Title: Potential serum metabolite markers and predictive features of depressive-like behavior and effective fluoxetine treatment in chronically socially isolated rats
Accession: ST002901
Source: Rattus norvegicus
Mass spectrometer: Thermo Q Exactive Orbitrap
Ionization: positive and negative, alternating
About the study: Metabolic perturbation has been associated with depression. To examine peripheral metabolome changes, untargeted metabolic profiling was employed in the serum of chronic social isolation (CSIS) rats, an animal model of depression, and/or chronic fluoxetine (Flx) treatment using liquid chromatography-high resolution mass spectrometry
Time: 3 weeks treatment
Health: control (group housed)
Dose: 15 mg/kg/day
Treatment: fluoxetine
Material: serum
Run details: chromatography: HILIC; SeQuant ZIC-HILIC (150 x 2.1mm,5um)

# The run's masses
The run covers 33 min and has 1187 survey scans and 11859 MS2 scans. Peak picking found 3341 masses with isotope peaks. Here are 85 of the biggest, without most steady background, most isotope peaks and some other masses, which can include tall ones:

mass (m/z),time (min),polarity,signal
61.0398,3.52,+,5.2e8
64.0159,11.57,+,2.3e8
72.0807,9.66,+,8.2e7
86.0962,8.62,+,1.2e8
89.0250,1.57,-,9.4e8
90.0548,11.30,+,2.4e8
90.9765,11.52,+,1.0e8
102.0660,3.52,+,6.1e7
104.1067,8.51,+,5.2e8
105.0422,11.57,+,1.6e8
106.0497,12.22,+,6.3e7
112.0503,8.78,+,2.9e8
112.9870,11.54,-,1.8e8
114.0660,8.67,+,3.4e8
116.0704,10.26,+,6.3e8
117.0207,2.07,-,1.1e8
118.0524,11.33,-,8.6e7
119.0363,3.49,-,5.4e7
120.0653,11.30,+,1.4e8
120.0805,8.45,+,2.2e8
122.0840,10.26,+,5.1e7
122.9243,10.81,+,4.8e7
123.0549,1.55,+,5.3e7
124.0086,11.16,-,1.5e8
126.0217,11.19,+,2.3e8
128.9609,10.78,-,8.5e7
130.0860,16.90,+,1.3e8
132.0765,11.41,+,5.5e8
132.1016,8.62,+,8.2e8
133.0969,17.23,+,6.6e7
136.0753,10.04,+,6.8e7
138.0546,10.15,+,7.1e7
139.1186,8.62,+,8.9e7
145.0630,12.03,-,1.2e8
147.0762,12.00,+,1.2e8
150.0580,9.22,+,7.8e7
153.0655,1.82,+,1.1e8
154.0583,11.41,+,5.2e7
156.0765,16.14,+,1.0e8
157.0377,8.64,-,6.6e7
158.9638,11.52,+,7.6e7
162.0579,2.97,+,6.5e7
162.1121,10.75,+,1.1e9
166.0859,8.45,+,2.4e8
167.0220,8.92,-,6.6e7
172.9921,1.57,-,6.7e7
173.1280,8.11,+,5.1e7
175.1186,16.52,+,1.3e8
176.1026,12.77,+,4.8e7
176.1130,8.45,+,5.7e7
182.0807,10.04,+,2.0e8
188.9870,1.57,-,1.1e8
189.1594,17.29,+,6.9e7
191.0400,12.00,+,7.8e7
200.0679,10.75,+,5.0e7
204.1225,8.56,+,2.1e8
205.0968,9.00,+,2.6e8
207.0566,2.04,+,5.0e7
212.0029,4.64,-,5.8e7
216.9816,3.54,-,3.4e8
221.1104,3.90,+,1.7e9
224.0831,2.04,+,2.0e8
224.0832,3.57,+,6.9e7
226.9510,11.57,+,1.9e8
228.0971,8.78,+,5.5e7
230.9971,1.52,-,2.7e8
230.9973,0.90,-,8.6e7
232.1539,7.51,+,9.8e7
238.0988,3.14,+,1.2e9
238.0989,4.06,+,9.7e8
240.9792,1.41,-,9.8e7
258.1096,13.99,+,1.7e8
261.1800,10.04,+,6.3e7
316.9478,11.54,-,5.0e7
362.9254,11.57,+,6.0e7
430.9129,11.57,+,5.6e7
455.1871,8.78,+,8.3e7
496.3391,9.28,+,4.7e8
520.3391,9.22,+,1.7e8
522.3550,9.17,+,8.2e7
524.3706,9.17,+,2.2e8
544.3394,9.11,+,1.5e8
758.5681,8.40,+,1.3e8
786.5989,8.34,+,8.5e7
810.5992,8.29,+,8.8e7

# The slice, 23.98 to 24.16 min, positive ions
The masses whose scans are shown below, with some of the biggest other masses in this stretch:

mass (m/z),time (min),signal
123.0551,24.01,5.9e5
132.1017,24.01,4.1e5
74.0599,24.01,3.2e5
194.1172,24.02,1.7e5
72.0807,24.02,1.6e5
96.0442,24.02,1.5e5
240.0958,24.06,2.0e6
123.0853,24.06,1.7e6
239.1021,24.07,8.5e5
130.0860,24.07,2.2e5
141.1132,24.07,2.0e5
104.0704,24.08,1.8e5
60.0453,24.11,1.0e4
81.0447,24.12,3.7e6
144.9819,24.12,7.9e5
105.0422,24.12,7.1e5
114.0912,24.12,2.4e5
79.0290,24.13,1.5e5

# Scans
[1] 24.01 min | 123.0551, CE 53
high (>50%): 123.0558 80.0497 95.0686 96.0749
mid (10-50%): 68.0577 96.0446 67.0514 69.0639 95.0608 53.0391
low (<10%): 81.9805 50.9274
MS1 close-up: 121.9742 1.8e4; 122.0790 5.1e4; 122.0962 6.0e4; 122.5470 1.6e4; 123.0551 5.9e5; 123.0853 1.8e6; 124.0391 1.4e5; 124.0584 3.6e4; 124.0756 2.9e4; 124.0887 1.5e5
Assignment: [M+H]+ of C6H6N2O: Nicotinamide, NC(=O)c1cccnc1. The spectrum may be mixed.

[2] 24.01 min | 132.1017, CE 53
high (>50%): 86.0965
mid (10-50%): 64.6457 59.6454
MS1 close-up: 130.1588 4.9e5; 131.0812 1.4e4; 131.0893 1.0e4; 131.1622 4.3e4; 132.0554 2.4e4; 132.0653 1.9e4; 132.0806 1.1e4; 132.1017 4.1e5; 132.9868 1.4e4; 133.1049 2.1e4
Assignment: C6H14NO2+; most likely C6H13NO2 as [M+H]+. No structure assigned. Confidence 0.92. Class: Carboxylic acids and derivatives. A better scan would help confirm this.
Possible structures for C6H13NO2 [M+H]+ (probability):
  0.48 Isoleucine, CCC(C)C(N)C(=O)O
  0.08 Leucine, CC(C)CC(N)C(=O)O
  0.03 Norleucine, CCCCC(N)C(=O)O
  0.41 not listed
Peaks:
  m/z 86.0965 C5H12N+

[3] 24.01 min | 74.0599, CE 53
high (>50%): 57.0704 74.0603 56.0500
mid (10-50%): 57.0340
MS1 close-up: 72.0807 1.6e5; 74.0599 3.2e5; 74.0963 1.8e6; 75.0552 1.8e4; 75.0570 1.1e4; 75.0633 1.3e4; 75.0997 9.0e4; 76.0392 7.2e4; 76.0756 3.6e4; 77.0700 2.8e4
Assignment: C3H8NO+; most likely C3H7NO as [M+H]+. No structure assigned. The spectrum may be mixed.

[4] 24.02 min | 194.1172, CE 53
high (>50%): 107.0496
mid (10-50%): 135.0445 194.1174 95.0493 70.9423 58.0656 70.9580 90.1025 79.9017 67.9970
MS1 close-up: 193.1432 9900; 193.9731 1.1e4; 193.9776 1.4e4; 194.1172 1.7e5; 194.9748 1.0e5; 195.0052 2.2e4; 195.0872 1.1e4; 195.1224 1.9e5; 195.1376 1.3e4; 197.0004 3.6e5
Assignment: Precursor loses C3H9N to 135.0445.

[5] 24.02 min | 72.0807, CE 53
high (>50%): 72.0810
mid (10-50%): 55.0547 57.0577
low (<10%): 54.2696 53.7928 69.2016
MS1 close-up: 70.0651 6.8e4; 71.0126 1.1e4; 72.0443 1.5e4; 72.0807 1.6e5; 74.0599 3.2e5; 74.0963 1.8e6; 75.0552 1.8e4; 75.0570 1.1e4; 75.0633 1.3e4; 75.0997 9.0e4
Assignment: C4H10N+; most likely C4H9N as [M+H]+. No structure assigned. Confidence 0.91.
Possible structures (probability):
  0.26 Pyrrolidine, C1CCNC1 as [M+H]+
  0.05 1-amino-2-methylpropan-2-ol, CC(C)(O)CN as [M+H-H2O]+
  0.69 not listed
Peaks:
  m/z 72.0810 C4H10N+ precursor
  m/z 55.0547 C4H7+

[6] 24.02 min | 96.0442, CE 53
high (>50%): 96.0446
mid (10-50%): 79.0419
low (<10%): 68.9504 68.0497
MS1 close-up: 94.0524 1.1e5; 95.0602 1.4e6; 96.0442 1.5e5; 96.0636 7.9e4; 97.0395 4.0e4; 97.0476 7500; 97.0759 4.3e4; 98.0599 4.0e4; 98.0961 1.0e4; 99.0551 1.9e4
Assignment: The ion is C5H6NO+. Possibly formed in the source. Confidence 1.00.
Peaks:
  m/z 96.0446 C5H6NO+ precursor
  m/z 79.0419 C5H5N+•
  m/z 68.0497 C4H6N+

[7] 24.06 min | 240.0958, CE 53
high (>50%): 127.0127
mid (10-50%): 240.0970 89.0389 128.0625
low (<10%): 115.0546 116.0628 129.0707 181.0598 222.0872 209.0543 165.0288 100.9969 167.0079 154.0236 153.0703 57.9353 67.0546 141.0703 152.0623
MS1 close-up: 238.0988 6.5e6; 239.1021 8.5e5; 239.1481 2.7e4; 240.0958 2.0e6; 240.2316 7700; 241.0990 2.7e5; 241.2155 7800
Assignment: The ion is C13H17ClNO+. What was isolated is the M+2 isotope of that ion.

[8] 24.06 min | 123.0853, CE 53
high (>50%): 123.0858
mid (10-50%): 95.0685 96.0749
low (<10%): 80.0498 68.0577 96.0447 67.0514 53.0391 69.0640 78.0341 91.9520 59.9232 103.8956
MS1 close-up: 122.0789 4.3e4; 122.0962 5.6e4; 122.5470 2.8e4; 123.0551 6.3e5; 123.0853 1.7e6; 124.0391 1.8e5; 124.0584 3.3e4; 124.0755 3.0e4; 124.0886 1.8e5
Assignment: Precursor loses HCN to 96.0749.

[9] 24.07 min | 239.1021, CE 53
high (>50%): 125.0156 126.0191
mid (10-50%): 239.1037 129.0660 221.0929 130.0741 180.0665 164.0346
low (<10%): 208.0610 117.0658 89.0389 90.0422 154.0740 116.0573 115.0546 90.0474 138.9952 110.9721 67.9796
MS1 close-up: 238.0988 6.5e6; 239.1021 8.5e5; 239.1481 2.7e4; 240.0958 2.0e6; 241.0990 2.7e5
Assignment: The ion is C13H17ClNO+. What was isolated is the M+1 isotope of that ion.

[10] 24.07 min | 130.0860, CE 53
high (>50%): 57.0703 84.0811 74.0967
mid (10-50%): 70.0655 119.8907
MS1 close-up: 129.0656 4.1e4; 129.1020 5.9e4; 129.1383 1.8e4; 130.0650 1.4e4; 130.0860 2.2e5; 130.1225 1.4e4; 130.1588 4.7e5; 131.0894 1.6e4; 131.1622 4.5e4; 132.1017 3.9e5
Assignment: C6H12NO2+; most likely C6H11NO2 as [M+H]+. No structure assigned. Confidence 0.71. The spectrum may be mixed.
Possible structures for C6H11NO2 [M+H]+ (probability):
  0.34 Pipecolic acid, O=C(O)C1CCCCN1
  0.66 not listed
Peaks:
  m/z 84.0811 C5H10N+
  m/z 74.0967 C4H12N+
  m/z 70.0655 C4H8N+
  m/z 57.0703 C4H9+

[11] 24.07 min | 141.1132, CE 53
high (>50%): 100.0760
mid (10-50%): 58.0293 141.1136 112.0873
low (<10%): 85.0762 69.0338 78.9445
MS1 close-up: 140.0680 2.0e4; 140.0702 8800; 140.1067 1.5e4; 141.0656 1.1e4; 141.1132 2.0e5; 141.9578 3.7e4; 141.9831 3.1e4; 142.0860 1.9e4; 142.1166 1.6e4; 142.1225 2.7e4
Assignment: The ion is C6H13N4+. Much of the strong signal is not assigned to this ion.

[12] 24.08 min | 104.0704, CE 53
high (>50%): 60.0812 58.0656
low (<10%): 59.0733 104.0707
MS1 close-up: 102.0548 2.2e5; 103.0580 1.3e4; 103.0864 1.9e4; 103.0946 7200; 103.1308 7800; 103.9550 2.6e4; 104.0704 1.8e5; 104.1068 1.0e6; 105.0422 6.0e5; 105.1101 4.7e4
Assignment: C4H10NO2+; most likely C4H9NO2 as [M+H]+. No structure assigned. Confidence 0.74. The spectrum may be mixed.
Peaks:
  m/z 104.0707 C4H10NO2+ precursor
  m/z 60.0812 C3H10N+
  m/z 58.0656 C3H8N+

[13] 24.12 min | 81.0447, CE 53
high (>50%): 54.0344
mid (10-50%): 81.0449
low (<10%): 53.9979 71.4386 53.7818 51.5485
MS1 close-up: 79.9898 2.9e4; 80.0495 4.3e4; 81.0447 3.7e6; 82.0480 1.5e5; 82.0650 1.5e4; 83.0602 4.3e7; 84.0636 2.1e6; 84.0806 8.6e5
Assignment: C4H5N2+; most likely C4H4N2 as [M+H]+. No structure assigned. Confidence 0.88.
Possible structures for C4H4N2 [M+H]+ (probability):
  0.29 Pyrimidine, c1cncnc1
  0.07 Pyridazine, c1ccnnc1
  0.07 Pyrazine, c1cnccn1
  0.57 not listed
Peaks:
  m/z 81.0449 C4H5N2+ precursor
  m/z 54.0344 C3H4N+

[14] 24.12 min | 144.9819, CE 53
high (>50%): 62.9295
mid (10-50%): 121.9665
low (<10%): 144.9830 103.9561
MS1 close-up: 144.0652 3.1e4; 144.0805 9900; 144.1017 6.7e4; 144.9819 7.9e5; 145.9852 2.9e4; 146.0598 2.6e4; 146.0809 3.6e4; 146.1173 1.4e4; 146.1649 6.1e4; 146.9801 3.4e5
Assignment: Reads as inorganic or metal-containing ion. Confidence 0.80.

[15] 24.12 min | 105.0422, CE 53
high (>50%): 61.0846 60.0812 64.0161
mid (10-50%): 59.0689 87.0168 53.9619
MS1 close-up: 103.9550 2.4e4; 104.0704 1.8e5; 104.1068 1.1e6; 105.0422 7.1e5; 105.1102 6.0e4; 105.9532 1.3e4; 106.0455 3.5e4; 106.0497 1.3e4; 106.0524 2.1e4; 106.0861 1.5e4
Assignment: The ion is C4H6N2Na+. Another ion of the same compound would help confirm this.

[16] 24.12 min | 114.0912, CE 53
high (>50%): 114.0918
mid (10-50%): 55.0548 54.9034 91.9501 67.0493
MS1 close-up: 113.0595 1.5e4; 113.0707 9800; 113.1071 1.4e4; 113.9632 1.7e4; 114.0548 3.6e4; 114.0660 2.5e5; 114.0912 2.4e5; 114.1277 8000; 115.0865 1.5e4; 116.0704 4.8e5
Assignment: The ion is C6H12NO+. The spectrum may be mixed.

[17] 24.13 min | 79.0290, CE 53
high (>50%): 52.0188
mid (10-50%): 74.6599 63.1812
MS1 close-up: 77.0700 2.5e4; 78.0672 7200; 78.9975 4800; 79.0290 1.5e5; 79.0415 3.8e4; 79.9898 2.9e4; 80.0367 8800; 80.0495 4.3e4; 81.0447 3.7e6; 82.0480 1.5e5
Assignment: The ion is C4H3N2+. A better scan would help confirm this. Confidence 0.94.
Peaks:
  m/z 52.0188 C3H2N+

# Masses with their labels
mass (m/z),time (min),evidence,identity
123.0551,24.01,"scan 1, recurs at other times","likely Nicotinamide, C6H6N2O [M+H]+ (the spectrum may be mixed) (perhaps background, or a peak's tail)"
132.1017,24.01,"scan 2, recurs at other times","probably C6H13NO2 [M+H]+ (perhaps background, or a peak's tail)"
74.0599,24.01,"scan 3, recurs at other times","probably C3H7NO [M+H]+ (the spectrum may be mixed) (perhaps background, or a peak's tail)"
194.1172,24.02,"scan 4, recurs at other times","unknown (perhaps background, or a peak's tail)"
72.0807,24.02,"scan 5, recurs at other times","probably C4H9N [M+H]+ (perhaps background, or a peak's tail)"
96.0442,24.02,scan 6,C5H6NO+
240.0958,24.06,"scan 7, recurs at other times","perhaps an isotope peak of C13H17ClNO+ (perhaps background, or a peak's tail)"
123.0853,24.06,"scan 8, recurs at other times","unknown (perhaps background, or a peak's tail)"
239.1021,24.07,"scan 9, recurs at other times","perhaps an isotope peak of C13H17ClNO+ (perhaps background, or a peak's tail)"
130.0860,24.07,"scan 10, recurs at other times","probably C6H11NO2 [M+H]+ (the spectrum may be mixed) (perhaps background, or a peak's tail)"
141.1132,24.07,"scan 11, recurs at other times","probably C6H13N4+ (the spectrum may be mixed) (perhaps background, or a peak's tail)"
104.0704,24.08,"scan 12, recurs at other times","probably C4H9NO2 [M+H]+ (the spectrum may be mixed) (perhaps background, or a peak's tail)"
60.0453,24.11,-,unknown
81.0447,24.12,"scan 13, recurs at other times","probably C4H4N2 [M+H]+ (perhaps background, or a peak's tail)"
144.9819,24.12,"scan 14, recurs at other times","probably an inorganic or metal-containing ion (perhaps background, or a peak's tail)"
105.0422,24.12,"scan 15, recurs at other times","probably C4H6N2Na+ (perhaps background, or a peak's tail)"
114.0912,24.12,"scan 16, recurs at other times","probably C6H12NO+ (the spectrum may be mixed) (perhaps background, or a peak's tail)"
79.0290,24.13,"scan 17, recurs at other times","probably C4H3N2+ (perhaps background, or a peak's tail)"